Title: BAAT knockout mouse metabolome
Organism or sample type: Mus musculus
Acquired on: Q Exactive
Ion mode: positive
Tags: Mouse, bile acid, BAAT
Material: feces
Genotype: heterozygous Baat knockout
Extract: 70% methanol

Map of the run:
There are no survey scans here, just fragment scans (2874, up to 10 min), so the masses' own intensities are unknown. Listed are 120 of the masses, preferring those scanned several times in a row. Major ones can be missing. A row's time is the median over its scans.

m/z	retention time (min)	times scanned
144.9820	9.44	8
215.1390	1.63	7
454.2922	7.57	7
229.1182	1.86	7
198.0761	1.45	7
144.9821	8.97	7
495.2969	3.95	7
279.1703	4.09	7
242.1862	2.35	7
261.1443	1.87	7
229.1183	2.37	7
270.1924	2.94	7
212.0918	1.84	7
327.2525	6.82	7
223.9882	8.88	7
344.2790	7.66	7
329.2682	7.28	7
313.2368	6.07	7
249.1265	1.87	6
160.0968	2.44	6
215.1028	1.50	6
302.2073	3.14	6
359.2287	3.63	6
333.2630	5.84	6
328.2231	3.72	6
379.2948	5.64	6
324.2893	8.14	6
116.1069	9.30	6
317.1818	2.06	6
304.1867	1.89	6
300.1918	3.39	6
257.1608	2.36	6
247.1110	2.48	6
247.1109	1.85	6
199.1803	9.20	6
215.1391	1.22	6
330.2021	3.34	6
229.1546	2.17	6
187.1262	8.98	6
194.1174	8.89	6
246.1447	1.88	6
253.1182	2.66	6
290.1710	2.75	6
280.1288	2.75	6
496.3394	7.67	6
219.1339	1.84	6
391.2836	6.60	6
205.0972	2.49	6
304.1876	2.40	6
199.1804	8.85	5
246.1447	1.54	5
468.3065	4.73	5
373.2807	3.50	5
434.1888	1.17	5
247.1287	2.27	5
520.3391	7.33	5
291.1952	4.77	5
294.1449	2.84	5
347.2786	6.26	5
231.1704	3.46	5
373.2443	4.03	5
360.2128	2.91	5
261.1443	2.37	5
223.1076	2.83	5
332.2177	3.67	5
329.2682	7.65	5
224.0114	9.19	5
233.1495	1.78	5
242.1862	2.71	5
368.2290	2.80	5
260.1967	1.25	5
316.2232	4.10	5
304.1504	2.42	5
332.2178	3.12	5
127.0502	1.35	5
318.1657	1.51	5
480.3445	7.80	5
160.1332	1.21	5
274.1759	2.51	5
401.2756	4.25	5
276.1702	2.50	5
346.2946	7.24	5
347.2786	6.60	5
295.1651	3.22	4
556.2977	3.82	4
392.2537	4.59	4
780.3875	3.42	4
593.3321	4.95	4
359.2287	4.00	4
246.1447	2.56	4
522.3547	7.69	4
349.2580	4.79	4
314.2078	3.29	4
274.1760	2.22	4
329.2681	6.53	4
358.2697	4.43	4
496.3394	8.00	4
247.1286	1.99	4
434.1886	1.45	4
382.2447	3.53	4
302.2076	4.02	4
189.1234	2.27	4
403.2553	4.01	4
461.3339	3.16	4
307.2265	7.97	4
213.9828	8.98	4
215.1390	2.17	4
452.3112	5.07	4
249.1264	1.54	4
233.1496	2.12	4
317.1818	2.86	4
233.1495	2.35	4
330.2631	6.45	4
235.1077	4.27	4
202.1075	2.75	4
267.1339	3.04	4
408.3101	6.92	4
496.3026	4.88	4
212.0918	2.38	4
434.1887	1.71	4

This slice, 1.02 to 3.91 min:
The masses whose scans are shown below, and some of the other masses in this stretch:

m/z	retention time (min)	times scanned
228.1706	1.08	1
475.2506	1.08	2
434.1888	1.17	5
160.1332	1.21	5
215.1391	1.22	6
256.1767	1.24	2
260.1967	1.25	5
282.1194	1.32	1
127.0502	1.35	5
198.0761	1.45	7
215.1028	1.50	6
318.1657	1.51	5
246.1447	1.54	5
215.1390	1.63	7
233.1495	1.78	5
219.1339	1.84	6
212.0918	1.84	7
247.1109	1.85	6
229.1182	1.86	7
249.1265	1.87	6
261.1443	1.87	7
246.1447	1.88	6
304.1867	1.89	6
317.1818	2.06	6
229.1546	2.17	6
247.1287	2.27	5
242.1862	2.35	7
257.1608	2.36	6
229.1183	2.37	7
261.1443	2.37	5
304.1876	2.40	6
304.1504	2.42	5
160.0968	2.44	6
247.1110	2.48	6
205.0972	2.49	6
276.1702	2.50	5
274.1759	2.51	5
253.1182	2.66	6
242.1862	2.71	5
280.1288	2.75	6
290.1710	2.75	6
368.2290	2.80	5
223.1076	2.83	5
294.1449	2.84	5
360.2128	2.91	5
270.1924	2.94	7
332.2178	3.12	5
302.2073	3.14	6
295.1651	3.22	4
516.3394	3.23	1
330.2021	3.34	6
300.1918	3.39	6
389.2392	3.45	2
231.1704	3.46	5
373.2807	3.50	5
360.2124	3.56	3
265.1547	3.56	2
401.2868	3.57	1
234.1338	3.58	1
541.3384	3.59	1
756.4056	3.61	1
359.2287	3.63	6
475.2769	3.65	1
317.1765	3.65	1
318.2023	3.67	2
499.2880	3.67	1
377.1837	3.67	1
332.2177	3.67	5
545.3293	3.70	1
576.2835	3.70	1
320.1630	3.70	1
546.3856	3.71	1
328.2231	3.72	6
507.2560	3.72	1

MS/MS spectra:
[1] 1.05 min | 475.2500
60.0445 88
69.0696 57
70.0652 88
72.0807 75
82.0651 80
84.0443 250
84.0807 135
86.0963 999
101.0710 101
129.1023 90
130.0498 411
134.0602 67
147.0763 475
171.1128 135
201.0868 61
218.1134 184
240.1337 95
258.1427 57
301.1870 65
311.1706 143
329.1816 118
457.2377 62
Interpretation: C19H35N6O8+; most likely C19H34N6O8 as [M+H]+. No structure assigned. Class: Polypeptides.
Peak assignments: 60.0445 C2H6NO+; 69.0696 C5H9+; 70.0652 C4H8N+; 72.0807 C4H10N+; 82.0651 C5H8N+; 84.0443 C4H6NO+; 84.0807 C5H10N+; 86.0963 C5H12N+; 101.0710 C4H9N2O+; 129.1023 C6H13N2O+; 130.0498 C5H8NO3+; 134.0602 C8H8NO+; 147.0763 C5H11N2O3+; 171.1128 C8H15N2O2+; 201.0868 C8H13N2O4+; 218.1134 C8H16N3O4+; 240.1337 C11H18N3O3+; 301.1870 C13H25N4O4+; 329.1816 C14H25N4O5+

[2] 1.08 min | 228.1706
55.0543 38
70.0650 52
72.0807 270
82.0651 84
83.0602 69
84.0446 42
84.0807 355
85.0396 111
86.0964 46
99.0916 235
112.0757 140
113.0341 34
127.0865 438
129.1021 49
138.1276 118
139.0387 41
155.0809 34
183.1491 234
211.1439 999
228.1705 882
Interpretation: Ion formula C11H22N3O2+; adduct and structure open. Class: Carboxylic acids and derivatives.
Possible structures for C11H21N3O2 [M+H]+ (probability): 3-(4-aminobutyl)-6-propan-2-ylpiperazine-2,5-dione, CC(C)C1NC(=O)C(CCCCN)NC1=O (in silico) 10%; not listed 90%
Peak assignments: 70.0650 C4H8N+; 72.0807 C4H10N+; 82.0651 C5H8N+; 83.0602 C4H7N2+; 84.0446 C4H6NO+; 84.0807 C5H10N+; 85.0396 C3H5N2O+; 86.0964 C5H12N+; 99.0916 C5H11N2+; 112.0757 C6H10NO+; 127.0865 C6H11N2O+; 129.1021 C6H13N2O+; 138.1276 C9H16N+; 183.1491 C10H19N2O+; 211.1439 C11H19N2O2+; 228.1705 C11H22N3O2+ precursor

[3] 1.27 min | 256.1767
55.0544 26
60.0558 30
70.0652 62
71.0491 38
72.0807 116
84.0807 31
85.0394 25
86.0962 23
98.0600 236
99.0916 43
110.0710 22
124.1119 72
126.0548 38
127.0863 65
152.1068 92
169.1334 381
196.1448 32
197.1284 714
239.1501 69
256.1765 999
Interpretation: C11H22N5O2+; most likely C11H21N5O2 as [M+H]+. No structure assigned. Class: Carboxylic acids and derivatives.
Possible structures for C11H21N5O2 [M+H]+ (probability): CC(C)C1NC(=O)C(CCCNC(=N)N)NC1=O (in silico) 20%; not listed 80%
Peak assignments: 70.0652 C4H8N+; 71.0491 C4H7O+; 72.0807 C4H10N+; 84.0807 C5H10N+; 98.0600 C5H8NO+; 99.0916 C5H11N2+; 124.1119 C8H14N+; 126.0548 C6H8NO2+; 127.0863 C6H11N2O+; 152.1068 C9H14NO+; 169.1334 C9H17N2O+; 196.1448 C10H18N3O+; 197.1284 C10H17N2O2+; 239.1501 C11H19N4O2+; 256.1765 C11H22N5O2+ precursor

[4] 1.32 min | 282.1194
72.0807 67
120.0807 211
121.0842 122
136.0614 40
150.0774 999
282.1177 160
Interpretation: Ion formula C11H16N5O4+; adduct and structure open. Class: Purine nucleosides.
Peak assignments: 72.0807 C4H10N+; 120.0807 C8H10N+; 136.0614 C5H6N5+; 150.0774 C6H8N5+; 282.1177 C11H16N5O4+ precursor

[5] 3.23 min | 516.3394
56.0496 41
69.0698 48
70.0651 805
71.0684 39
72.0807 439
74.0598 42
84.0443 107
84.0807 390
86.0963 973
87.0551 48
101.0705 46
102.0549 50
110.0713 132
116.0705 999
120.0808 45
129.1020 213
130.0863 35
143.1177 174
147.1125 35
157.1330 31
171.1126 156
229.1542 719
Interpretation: Best ion formula, uncertain: C24H46N5O7+. This spectrum alone may not be enough to confirm it.
Peak assignments: 56.0496 C3H6N+; 69.0698 C5H9+; 70.0651 C4H8N+; 72.0807 C4H10N+; 74.0598 C3H8NO+; 84.0443 C4H6NO+; 84.0807 C5H10N+; 86.0963 C5H12N+; 87.0551 C3H7N2O+; 101.0705 C4H9N2O+; 102.0549 C4H8NO2+; 110.0713 C5H8N3+; 116.0705 C5H10NO2+; 120.0808 C8H10N+; 129.1020 C6H13N2O+; 143.1177 C7H15N2O+; 171.1126 C8H15N2O2+; 229.1542 C11H21N2O3+

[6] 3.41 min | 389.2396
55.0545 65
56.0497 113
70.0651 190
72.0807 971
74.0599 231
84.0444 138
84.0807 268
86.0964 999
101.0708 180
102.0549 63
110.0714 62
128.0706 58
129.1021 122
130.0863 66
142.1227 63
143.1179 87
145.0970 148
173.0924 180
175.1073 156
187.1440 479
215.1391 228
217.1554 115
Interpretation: C17H33N4O6+; most likely C17H32N4O6 as [M+H]+. No structure assigned. Class: Polypeptides.
Peak assignments: 55.0545 C4H7+; 56.0497 C3H6N+; 70.0651 C4H8N+; 72.0807 C4H10N+; 74.0599 C3H8NO+; 84.0444 C4H6NO+; 84.0807 C5H10N+; 86.0964 C5H12N+; 101.0708 C4H9N2O+; 102.0549 C4H8NO2+; 110.0714 C5H8N3+; 128.0706 C6H10NO2+; 129.1021 C6H13N2O+; 130.0863 C6H12NO2+; 142.1227 C8H16NO+; 143.1179 C7H15N2O+; 145.0970 C6H13N2O2+; 173.0924 C7H13N2O3+; 175.1073 C7H15N2O3+; 187.1440 C9H19N2O2+; 215.1391 C10H19N2O3+; 217.1554 C10H21N2O3+

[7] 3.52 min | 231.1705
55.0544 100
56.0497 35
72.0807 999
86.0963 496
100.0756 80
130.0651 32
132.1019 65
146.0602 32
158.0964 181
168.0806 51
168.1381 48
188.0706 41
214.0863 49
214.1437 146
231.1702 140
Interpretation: C11H23N2O3+; most likely C11H22N2O3 as [M+H]+. No structure assigned. Class: Carboxylic acids and derivatives.
Possible structures for C11H22N2O3 [M+H]+ (probability): Valylleucine, CC(C)CC(NC(=O)C(N)C(C)C)C(=O)O 20%; ValylIsoleucine, CCC(C)C(NC(=O)C(N)C(C)C)C(=O)O 8%; 2-(5-aminopentanoylamino)-4-methylpentanoic acid, CC(C)CC(NC(=O)CCCCN)C(=O)O 5%; not listed 67%
Peak assignments: 55.0544 C4H7+; 72.0807 C4H10N+; 86.0963 C5H12N+; 100.0756 C5H10NO+; 132.1019 C6H14NO2+; 168.1381 C10H18NO+; 214.1437 C11H20NO3+; 231.1702 C11H23N2O3+ precursor

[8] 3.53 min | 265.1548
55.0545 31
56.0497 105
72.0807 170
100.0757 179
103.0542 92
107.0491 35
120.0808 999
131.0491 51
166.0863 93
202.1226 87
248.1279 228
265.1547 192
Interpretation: Likely 2-(5-aminopentanoylamino)-3-phenylpropanoic acid, NCCCCC(=O)NC(Cc1ccccc1)C(=O)O (C14H20N2O3, [M+H]+). Class: Carboxylic acids and derivatives.
Possible structures for C14H20N2O3 [M+H]+ (probability): 2-(5-aminopentanoylamino)-3-phenylpropanoic acid, NCCCCC(=O)NC(Cc1ccccc1)C(=O)O 74%; not listed 26%
Peak assignments: 56.0497 C3H6N+; 72.0807 C4H10N+ (piece *CCCCN); 100.0757 C5H10NO+ (piece *C(=O)CCCCN); 103.0542 C8H7+; 120.0808 C8H10N+ phenylalanine immonium; 131.0491 C9H7O+; 166.0863 C9H12NO2+ (piece *NC(Cc1ccccc1)C(=O)O); 202.1226 C13H16NO+; 248.1279 C14H18NO3+; 265.1547 C14H21N2O3+ precursor

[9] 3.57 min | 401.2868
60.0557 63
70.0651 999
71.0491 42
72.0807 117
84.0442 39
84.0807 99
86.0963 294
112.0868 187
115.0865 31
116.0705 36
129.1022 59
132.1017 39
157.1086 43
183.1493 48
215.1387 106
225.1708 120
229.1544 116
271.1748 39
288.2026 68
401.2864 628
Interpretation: C18H37N6O4+; most likely C18H36N6O4 as [M+H]+. No structure assigned. Class: Polypeptides.
Possible structures for C18H36N6O4 [M+H]+ (probability): Arg-Ile-Ile, CCC(C)C(NC(=O)C(NC(=O)C(N)CCCN=C(N)N)C(C)CC)C(=O)O 8%; Arg-Ile-Leu, CCC(C)C(NC(=O)C(N)CCCN=C(N)N)C(=O)NC(CC(C)C)C(=O)O 4%; Arg-Leu-Ile, CCC(C)C(NC(=O)C(CC(C)C)NC(=O)C(N)CCCN=C(N)N)C(=O)O 4%; not listed 84%
Peak assignments: 70.0651 C4H8N+; 71.0491 C4H7O+; 72.0807 C4H10N+; 84.0807 C5H10N+; 86.0963 C5H12N+; 112.0868 C5H10N3+; 129.1022 C6H13N2O+; 157.1086 C6H13N4O+; 183.1493 C10H19N2O+; 215.1387 C10H19N2O3+; 225.1708 C11H21N4O+; 229.1544 C11H21N2O3+; 288.2026 C12H26N5O3+; 401.2864 C18H37N6O4+ precursor

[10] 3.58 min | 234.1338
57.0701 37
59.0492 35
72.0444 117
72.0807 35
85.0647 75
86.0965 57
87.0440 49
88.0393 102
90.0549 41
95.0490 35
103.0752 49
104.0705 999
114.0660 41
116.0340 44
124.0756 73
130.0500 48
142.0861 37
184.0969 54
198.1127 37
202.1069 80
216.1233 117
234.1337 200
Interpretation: Tentatively Methyl pantothenate, COC(=O)CCNC(=O)C(O)C(C)(C)CO (C10H19NO5, [M+H]+). Class: Carboxylic acids and derivatives.
Possible structures for C10H19NO5 [M+H]+ (probability): Methyl pantothenate, COC(=O)CCNC(=O)C(O)C(C)(C)CO 64%; not listed 36%
Peak assignments: 72.0444 C3H6NO+; 85.0647 C5H9O+; 86.0965 C5H12N+; 87.0440 C4H7O2+; 88.0393 C3H6NO2+; 90.0549 C3H8NO2+; 103.0752 C5H11O2+; 104.0705 C4H10NO2+; 116.0340 C4H6NO3+; 124.0756 C7H10NO+; 130.0500 C5H8NO3+; 184.0969 C9H14NO3+; 202.1069 C9H16NO4+; 216.1233 C10H18NO4+; 234.1337 C10H20NO5+ precursor

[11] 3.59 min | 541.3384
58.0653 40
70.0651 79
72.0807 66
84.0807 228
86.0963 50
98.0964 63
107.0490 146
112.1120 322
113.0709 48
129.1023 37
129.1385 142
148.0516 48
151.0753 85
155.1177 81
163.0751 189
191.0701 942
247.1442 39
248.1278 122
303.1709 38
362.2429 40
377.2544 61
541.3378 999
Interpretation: C30H45N4O5+; most likely C30H44N4O5 as [M+H]+. No structure assigned.
Peak assignments: 58.0653 C3H8N+; 70.0651 C4H8N+; 72.0807 C4H10N+; 84.0807 C5H10N+; 86.0963 C5H12N+; 98.0964 C6H12N+; 107.0490 C7H7O+; 112.1120 C7H14N+; 113.0709 C5H9N2O+; 129.1385 C7H17N2+; 151.0753 C9H11O2+; 155.1177 C8H15N2O+; 163.0751 C10H11O2+; 191.0701 C11H11O3+; 247.1442 C14H19N2O2+; 248.1278 C14H18NO3+; 303.1709 C17H23N2O3+; 362.2429 C20H32N3O3+; 377.2544 C20H33N4O3+; 541.3378 C30H45N4O5+ precursor

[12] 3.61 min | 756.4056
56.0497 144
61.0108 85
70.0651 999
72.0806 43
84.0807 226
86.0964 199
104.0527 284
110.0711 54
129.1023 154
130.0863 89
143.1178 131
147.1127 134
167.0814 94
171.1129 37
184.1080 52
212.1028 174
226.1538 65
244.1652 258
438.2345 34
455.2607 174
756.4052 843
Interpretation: Best ion formula, uncertain: C33H58N9O9S+.
Peak assignments: 56.0497 C3H6N+; 61.0108 C2H5S+; 70.0651 C4H8N+; 72.0806 C4H10N+; 84.0807 C5H10N+; 86.0964 C5H12N+; 104.0527 C4H10NS+; 110.0711 C5H8N3+; 129.1023 C6H13N2O+; 130.0863 C6H12NO2+; 143.1178 C7H15N2O+; 147.1127 C6H15N2O2+; 244.1652 C11H22N3O3+; 756.4052 C33H58N9O9S+ precursor

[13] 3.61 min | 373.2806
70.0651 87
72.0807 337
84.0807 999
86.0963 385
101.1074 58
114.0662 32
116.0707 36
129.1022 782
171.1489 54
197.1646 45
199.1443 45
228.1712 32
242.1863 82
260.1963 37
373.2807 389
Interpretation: Tentatively Lys-Ile-Leu, CCC(C)C(NC(=O)C(N)CCCCN)C(=O)NC(CC(C)C)C(=O)O or a related isomer (C18H36N4O4, [M+H]+). Class: Polypeptides.
Peak assignments: 70.0651 C4H8N+; 72.0807 C4H10N+; 84.0807 C5H10N+; 86.0963 C5H12N+; 101.1074 C5H13N2+; 129.1022 C6H13N2O+; 171.1489 C9H19N2O+; 197.1646 C11H21N2O+; 199.1443 C10H19N2O2+; 242.1863 C12H24N3O2+; 373.2807 C18H37N4O4+ precursor

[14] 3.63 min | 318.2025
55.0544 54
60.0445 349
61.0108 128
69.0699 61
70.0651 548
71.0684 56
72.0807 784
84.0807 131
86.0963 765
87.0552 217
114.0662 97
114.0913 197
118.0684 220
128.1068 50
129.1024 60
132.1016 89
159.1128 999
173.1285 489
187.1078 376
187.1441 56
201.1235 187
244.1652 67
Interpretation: C14H28N3O5+; most likely C14H27N3O5 as [M+H]+. No structure assigned. Class: Carboxylic acids and derivatives.
Possible structures for C14H27N3O5 [M+H]+ (probability): Ser-Val-Ile, CCC(C)C(NC(=O)C(NC(=O)C(N)CO)C(C)C)C(=O)O 20%; Ser-Val-Leu, CC(C)CC(NC(=O)C(NC(=O)C(N)CO)C(C)C)C(=O)O 15%; Ser-Leu-Val, CC(C)CC(NC(=O)C(N)CO)C(=O)NC(C(=O)O)C(C)C 7%; not listed 58%
Peak assignments: 55.0544 C4H7+; 60.0445 C2H6NO+; 69.0699 C5H9+; 70.0651 C4H8N+; 72.0807 C4H10N+; 84.0807 C5H10N+; 86.0963 C5H12N+; 87.0552 C3H7N2O+; 114.0662 C4H8N3O+; 114.0913 C6H12NO+; 128.1068 C7H14NO+; 129.1024 C6H13N2O+; 132.1016 C6H14NO2+; 159.1128 C7H15N2O2+; 173.1285 C8H17N2O2+; 187.1078 C8H15N2O3+; 187.1441 C9H19N2O2+; 201.1235 C9H17N2O3+; 244.1652 C11H22N3O3+

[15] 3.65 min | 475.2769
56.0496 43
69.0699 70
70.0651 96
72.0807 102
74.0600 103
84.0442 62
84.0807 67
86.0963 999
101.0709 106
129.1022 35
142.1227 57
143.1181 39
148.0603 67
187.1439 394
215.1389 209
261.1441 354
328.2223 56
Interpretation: C21H39N4O8+; most likely C21H38N4O8 as [M+H]+. No structure assigned.
Peak assignments: 56.0496 C3H6N+; 69.0699 C5H9+; 70.0651 C4H8N+; 72.0807 C4H10N+; 74.0600 C3H8NO+; 84.0442 C4H6NO+; 84.0807 C5H10N+; 86.0963 C5H12N+; 101.0709 C4H9N2O+; 142.1227 C8H16NO+; 148.0603 C5H10NO4+; 187.1439 C9H19N2O2+; 215.1389 C10H19N2O3+; 261.1441 C11H21N2O5+; 328.2223 C16H30N3O4+

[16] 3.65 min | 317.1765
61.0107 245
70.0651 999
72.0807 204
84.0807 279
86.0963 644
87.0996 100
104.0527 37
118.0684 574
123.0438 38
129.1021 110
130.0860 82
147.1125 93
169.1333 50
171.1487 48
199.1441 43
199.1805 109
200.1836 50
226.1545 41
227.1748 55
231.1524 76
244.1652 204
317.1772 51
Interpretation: Fragments with one fitting formula: 86.0963 C5H12N+, 84.0807 C5H10N+, 72.0807 C4H10N+, 70.0651 C4H8N+. Commonly read as 86.0963 (leucine or isoleucine immonium), 84.0807 (lysine or pipecolate immonium), 70.0651 (proline immonium), though other structures fit.

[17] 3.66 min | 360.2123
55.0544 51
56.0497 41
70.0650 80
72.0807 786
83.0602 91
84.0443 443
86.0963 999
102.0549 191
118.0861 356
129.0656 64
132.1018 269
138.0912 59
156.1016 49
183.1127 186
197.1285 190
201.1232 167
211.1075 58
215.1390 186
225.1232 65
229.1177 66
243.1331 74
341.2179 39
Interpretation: Tentatively Glu-Val-Leu, CC(C)CC(NC(=O)C(NC(=O)C(N)CCC(=O)O)C(C)C)C(=O)O or a related isomer (C16H29N3O6, [M+H]+). Class: Polypeptides.
Peak assignments: 55.0544 C4H7+; 56.0497 C3H6N+; 70.0650 C4H8N+; 72.0807 C4H10N+; 83.0602 C4H7N2+; 84.0443 C4H6NO+; 86.0963 C5H12N+; 102.0549 C4H8NO2+; 118.0861 C5H12NO2+; 129.0656 C5H9N2O2+; 132.1018 C6H14NO2+; 138.0912 C8H12NO+; 156.1016 C8H14NO2+; 183.1127 C9H15N2O2+; 197.1285 C10H17N2O2+; 201.1232 C9H17N2O3+; 211.1075 C10H15N2O3+; 215.1390 C10H19N2O3+; 225.1232 C11H17N2O3+; 229.1177 C10H17N2O4+; 243.1331 C11H19N2O4+

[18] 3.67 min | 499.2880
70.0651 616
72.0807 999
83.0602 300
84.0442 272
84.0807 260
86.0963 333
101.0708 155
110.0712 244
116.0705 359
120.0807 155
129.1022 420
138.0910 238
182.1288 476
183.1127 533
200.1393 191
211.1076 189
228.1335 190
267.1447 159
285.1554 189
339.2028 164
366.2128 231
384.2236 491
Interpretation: C22H39N6O7+; most likely C22H38N6O7 as [M+H]+. No structure assigned. Class: Polypeptides.
Possible structures for C22H38N6O7 [M+H]+ (probability): CC(C)C(NC(=O)C(N)CCC(N)=O)C(=O)NCC(=O)NC(C(=O)N1CCCC1C(=O)O)C(C)C (in silico) 12%; not listed 88%
Peak assignments: 70.0651 C4H8N+; 72.0807 C4H10N+; 83.0602 C4H7N2+; 84.0442 C4H6NO+; 84.0807 C5H10N+; 86.0963 C5H12N+; 101.0708 C4H9N2O+; 110.0712 C5H8N3+; 116.0705 C5H10NO2+; 120.0807 C8H10N+; 129.1022 C6H13N2O+; 138.0910 C8H12NO+; 182.1288 C9H16N3O+; 183.1127 C9H15N2O2+; 200.1393 C9H18N3O2+; 211.1076 C10H15N2O3+; 228.1335 C10H18N3O3+; 267.1447 C12H19N4O3+; 285.1554 C12H21N4O4+; 339.2028 C16H27N4O4+; 366.2128 C17H28N5O4+; 384.2236 C17H30N5O5+

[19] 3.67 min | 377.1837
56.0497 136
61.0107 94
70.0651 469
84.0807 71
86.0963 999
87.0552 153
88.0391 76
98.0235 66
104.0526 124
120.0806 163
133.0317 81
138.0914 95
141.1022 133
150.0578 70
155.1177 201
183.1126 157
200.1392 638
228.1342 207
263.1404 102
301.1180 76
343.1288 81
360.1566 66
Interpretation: Fragments with one fitting formula: 155.1177 C8H15N2O+, 141.1022 C7H13N2O+, 138.0914 C8H12NO+, 120.0806 C8H10N+, 98.0235 C4H4NO2+, 88.0391 C3H6NO2+, 87.0552 C3H7N2O+, 86.0963 C5H12N+, 84.0807 C5H10N+, 70.0651 C4H8N+, 56.0497 C3H6N+. Commonly read as 120.0806 (phenylalanine immonium), 86.0963 (leucine or isoleucine immonium), 70.0651 (proline immonium), though other structures fit. Formula candidates: C15H29N4O5S+, score 0.34.

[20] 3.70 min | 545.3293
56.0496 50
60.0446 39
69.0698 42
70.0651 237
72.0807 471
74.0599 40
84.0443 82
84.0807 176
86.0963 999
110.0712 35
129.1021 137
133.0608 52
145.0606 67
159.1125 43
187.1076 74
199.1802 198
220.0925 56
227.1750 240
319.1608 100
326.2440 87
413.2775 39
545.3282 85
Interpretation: Best ion formula, uncertain: C24H45N6O8+.
Peak assignments: 56.0496 C3H6N+; 69.0698 C5H9+; 70.0651 C4H8N+; 72.0807 C4H10N+; 74.0599 C3H8NO+; 84.0443 C4H6NO+; 84.0807 C5H10N+; 86.0963 C5H12N+; 129.1021 C6H13N2O+; 133.0608 C4H9N2O3+; 145.0606 C5H9N2O3+; 159.1125 C7H15N2O2+; 187.1076 C8H15N2O3+; 199.1802 C11H23N2O+; 220.0925 C7H14N3O5+; 227.1750 C12H23N2O2+; 319.1608 C12H23N4O6+; 326.2440 C17H32N3O3+; 545.3282 C24H45N6O8+ precursor

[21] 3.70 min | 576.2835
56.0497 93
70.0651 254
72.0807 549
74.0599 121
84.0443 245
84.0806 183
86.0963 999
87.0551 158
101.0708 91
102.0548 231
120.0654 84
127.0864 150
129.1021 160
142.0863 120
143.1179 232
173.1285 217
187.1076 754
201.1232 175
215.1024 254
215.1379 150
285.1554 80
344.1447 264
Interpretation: Fragments with one fitting formula: 173.1285 C8H17N2O2+, 143.1179 C7H15N2O+, 142.0863 C7H12NO2+, 129.1021 C6H13N2O+, 127.0864 C6H11N2O+, 120.0654 C4H10NO3+, 102.0548 C4H8NO2+, 101.0708 C4H9N2O+, 87.0551 C3H7N2O+, 86.0963 C5H12N+, 84.0806 C5H10N+, 84.0443 C4H6NO+, 74.0599 C3H8NO+, 72.0807 C4H10N+, 70.0651 C4H8N+, 56.0497 C3H6N+. Commonly read as 86.0963 (leucine or isoleucine immonium), 84.0806 (lysine or pipecolate immonium), 84.0443 (glutamate or glutamine fragment), though other structures fit. Formula candidates: C28H42N5O6S+, score 0.09.

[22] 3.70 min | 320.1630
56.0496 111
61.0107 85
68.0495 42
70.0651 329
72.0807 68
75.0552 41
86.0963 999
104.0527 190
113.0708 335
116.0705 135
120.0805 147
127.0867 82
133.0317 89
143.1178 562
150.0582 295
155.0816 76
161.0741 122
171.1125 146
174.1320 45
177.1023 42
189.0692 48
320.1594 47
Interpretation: Best ion formula, uncertain: C16H22N3O4+.
Possible structures for C16H21N3O4 [M+H]+ (probability): Pro-Gly-Phe, O=C(CNC(=O)C1CCCN1)NC(Cc1ccccc1)C(=O)O 13%; Phe-Pro-Gly, NC(Cc1ccccc1)C(=O)N1CCCC1C(=O)NCC(=O)O 8%; Gly-Pro-Phe, NCC(=O)N1CCCC1C(=O)NC(Cc1ccccc1)C(=O)O 6%; not listed 73%
Peak assignments: 56.0496 C3H6N+; 68.0495 C4H6N+; 70.0651 C4H8N+; 72.0807 C4H10N+; 75.0552 C2H7N2O+; 86.0963 C5H12N+; 113.0708 C5H9N2O+; 116.0705 C5H10NO2+; 120.0805 C8H10N+; 127.0867 C6H11N2O+; 143.1178 C7H15N2O+; 155.0816 C7H11N2O2+; 171.1125 C8H15N2O2+; 177.1023 C10H13N2O+; 189.0692 C15H9+; 320.1594 C16H22N3O4+ precursor

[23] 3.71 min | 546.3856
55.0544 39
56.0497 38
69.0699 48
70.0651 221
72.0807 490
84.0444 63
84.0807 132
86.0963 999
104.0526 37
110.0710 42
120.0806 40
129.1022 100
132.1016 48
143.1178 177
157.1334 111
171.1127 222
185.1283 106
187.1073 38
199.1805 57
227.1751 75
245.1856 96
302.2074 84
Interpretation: Fragments with one fitting formula: 171.1127 C8H15N2O2+, 157.1334 C8H17N2O+, 143.1178 C7H15N2O+, 129.1022 C6H13N2O+, 86.0963 C5H12N+, 84.0807 C5H10N+, 84.0444 C4H6NO+, 72.0807 C4H10N+, 70.0651 C4H8N+. Commonly read as 86.0963 (leucine or isoleucine immonium), 70.0651 (proline immonium), though other structures fit. Formula candidates: C26H52N5O7+, score 0.08.

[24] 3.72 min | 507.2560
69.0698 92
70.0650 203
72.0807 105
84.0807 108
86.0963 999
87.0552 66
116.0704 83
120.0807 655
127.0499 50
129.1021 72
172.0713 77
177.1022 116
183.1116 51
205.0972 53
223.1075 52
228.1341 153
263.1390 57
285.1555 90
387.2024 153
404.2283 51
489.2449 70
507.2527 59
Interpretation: Best ion formula, uncertain: C23H35N6O7+. Another ion of the same compound would help confirm this.
Peak assignments: 69.0698 C5H9+; 70.0650 C4H8N+; 72.0807 C4H10N+; 84.0807 C5H10N+; 86.0963 C5H12N+; 87.0552 C3H7N2O+; 116.0704 C5H10NO2+; 120.0807 C8H10N+; 127.0499 C5H7N2O2+; 129.1021 C6H13N2O+; 172.0713 C6H10N3O3+; 177.1022 C10H13N2O+; 205.0972 C11H13N2O2+; 223.1075 C11H15N2O3+; 228.1341 C10H18N3O3+; 263.1390 C14H19N2O3+; 285.1555 C12H21N4O4+; 387.2024 C20H27N4O4+; 404.2283 C20H30N5O4+; 489.2449 C23H33N6O6+; 507.2527 C23H35N6O7+ precursor

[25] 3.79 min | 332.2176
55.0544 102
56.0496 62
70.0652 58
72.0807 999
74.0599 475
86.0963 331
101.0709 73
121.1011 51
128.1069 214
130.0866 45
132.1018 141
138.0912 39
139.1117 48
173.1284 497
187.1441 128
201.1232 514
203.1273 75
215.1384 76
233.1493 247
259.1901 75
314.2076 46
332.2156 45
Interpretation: C15H30N3O5+; most likely C15H29N3O5 as [M+H]+. No structure assigned. Class: Polypeptides.
Possible structures for C15H29N3O5 [M+H]+ (probability): Leu-Thr-Val, CC(C)CC(N)C(=O)NC(C(=O)NC(C(=O)O)C(C)C)C(C)O 7%; Val-Thr-Leu, CC(C)CC(NC(=O)C(NC(=O)C(N)C(C)C)C(C)O)C(=O)O 7%; not listed 86%
Peak assignments: 55.0544 C4H7+; 56.0496 C3H6N+; 70.0652 C4H8N+; 72.0807 C4H10N+; 74.0599 C3H8NO+; 86.0963 C5H12N+; 101.0709 C4H9N2O+; 121.1011 C9H13+; 128.1069 C7H14NO+; 130.0866 C6H12NO2+; 132.1018 C6H14NO2+; 139.1117 C9H15O+; 173.1284 C8H17N2O2+; 187.1441 C9H19N2O2+; 201.1232 C9H17N2O3+; 215.1384 C10H19N2O3+; 233.1493 C10H21N2O4+; 259.1901 C14H27O4+; 314.2076 C15H28N3O4+; 332.2156 C15H30N3O5+ precursor

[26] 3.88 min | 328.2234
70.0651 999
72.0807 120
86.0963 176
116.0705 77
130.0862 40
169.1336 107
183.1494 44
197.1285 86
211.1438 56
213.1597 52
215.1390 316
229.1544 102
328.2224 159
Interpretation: C16H30N3O4+; most likely C16H29N3O4 as [M+H]+. No structure assigned.
Possible structures for C16H29N3O4 [M+H]+ (probability): Ile-Pro-Val, CCC(C)C(N)C(=O)N1CCCC1C(=O)NC(C(=O)O)C(C)C 28%; Leu-Pro-Val, CC(C)CC(N)C(=O)N1CCCC1C(=O)NC(C(=O)O)C(C)C 10%; CCC(C)C(NC(=O)C1CCCN1C(=O)C(N)C(C)C)C(=O)O 3%; not listed 59%
Peak assignments: 70.0651 C4H8N+; 72.0807 C4H10N+; 86.0963 C5H12N+; 116.0705 C5H10NO2+; 169.1336 C9H17N2O+; 183.1494 C10H19N2O+; 197.1285 C10H17N2O2+; 211.1438 C11H19N2O2+; 213.1597 C11H21N2O2+; 215.1390 C10H19N2O3+; 229.1544 C11H21N2O3+; 328.2224 C16H30N3O4+ precursor

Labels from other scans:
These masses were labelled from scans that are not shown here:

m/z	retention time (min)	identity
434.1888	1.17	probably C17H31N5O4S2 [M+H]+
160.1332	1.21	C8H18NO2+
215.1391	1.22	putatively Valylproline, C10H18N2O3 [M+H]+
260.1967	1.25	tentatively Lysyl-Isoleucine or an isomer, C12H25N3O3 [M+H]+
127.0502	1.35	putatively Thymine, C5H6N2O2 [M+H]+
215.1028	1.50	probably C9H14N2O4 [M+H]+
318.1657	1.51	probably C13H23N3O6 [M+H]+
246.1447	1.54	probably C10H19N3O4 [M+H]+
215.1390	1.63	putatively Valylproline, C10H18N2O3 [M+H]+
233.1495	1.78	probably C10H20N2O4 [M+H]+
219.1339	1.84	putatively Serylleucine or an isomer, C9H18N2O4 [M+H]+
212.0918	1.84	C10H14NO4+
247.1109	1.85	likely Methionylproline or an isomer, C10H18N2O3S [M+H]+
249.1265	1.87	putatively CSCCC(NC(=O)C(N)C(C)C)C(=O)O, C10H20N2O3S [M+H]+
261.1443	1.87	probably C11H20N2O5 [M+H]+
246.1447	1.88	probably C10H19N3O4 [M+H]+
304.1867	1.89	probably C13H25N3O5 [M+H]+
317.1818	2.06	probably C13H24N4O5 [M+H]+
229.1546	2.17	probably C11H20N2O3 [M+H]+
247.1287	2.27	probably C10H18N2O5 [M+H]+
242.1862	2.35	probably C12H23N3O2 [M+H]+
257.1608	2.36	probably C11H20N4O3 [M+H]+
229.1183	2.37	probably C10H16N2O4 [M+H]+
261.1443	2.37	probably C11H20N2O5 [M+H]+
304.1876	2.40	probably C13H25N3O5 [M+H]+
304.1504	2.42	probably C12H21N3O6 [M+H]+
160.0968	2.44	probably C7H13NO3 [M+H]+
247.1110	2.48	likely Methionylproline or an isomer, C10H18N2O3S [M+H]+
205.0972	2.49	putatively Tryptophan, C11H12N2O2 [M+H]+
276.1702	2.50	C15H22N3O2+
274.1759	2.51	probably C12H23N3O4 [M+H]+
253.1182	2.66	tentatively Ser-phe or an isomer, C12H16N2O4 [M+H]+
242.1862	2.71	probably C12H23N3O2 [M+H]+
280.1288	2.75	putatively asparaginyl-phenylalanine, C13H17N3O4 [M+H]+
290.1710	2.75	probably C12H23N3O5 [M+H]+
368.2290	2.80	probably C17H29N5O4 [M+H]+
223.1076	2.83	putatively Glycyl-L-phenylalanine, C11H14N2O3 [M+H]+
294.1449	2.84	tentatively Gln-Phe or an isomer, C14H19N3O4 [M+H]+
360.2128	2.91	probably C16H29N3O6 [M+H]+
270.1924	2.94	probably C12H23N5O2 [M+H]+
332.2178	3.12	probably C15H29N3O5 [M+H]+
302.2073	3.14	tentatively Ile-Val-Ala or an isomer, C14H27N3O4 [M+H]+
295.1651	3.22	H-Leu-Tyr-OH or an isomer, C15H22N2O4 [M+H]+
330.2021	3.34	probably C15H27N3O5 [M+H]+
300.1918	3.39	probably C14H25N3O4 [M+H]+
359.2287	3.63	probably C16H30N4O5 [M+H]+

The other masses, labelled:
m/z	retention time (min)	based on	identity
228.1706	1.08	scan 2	C11H22N3O2+
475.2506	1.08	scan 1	probably C19H34N6O8 [M+H]+
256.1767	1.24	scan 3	probably C11H21N5O2 [M+H]+
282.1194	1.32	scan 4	C11H16N5O4+
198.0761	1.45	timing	probably [M+H-NH3]+ of the molecule that gives 215.1028 (C9H14N2O4)
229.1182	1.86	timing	probably [M+H-NH3]+ of the molecule that gives 246.1447 (C10H19N3O4)
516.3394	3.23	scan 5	tentatively C24H46N5O7+
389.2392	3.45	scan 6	probably C17H32N4O6 [M+H]+
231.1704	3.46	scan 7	probably C11H22N2O3 [M+H]+
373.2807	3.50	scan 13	tentatively Lys-Ile-Leu or an isomer, C18H36N4O4 [M+H]+
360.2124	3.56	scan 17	tentatively Glu-Val-Leu or an isomer, C16H29N3O6 [M+H]+
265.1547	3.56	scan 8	likely 2-(5-aminopentanoylamino)-3-phenylpropanoic acid, C14H20N2O3 [M+H]+
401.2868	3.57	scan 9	probably C18H36N6O4 [M+H]+
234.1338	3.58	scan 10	tentatively Methyl pantothenate, C10H19NO5 [M+H]+
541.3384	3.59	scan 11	probably C30H44N4O5 [M+H]+
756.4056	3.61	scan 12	tentatively C33H58N9O9S+
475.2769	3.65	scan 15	probably C21H38N4O8 [M+H]+
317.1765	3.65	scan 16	unknown
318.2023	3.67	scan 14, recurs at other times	probably C14H27N3O5 [M+H]+ (perhaps background, or a peak's tail)
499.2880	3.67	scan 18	probably C22H38N6O7 [M+H]+
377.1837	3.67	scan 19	unknown
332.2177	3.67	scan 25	probably C15H29N3O5 [M+H]+
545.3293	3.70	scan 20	tentatively C24H45N6O8+
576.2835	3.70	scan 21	unknown
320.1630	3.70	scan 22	tentatively C16H22N3O4+
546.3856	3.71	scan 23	unknown
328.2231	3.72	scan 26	probably C16H29N3O4 [M+H]+
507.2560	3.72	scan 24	tentatively C23H35N6O7+

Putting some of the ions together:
- At 1.50 min, 2 masses probably come from one molecule, C9H14N2O4: 215.1028 [M+H]+ and 198.0761 [M+H-NH3]+.
- At 1.88 min, 2 masses probably come from one molecule, C10H19N3O4: 246.1447 [M+H]+ and 229.1182 [M+H-NH3]+.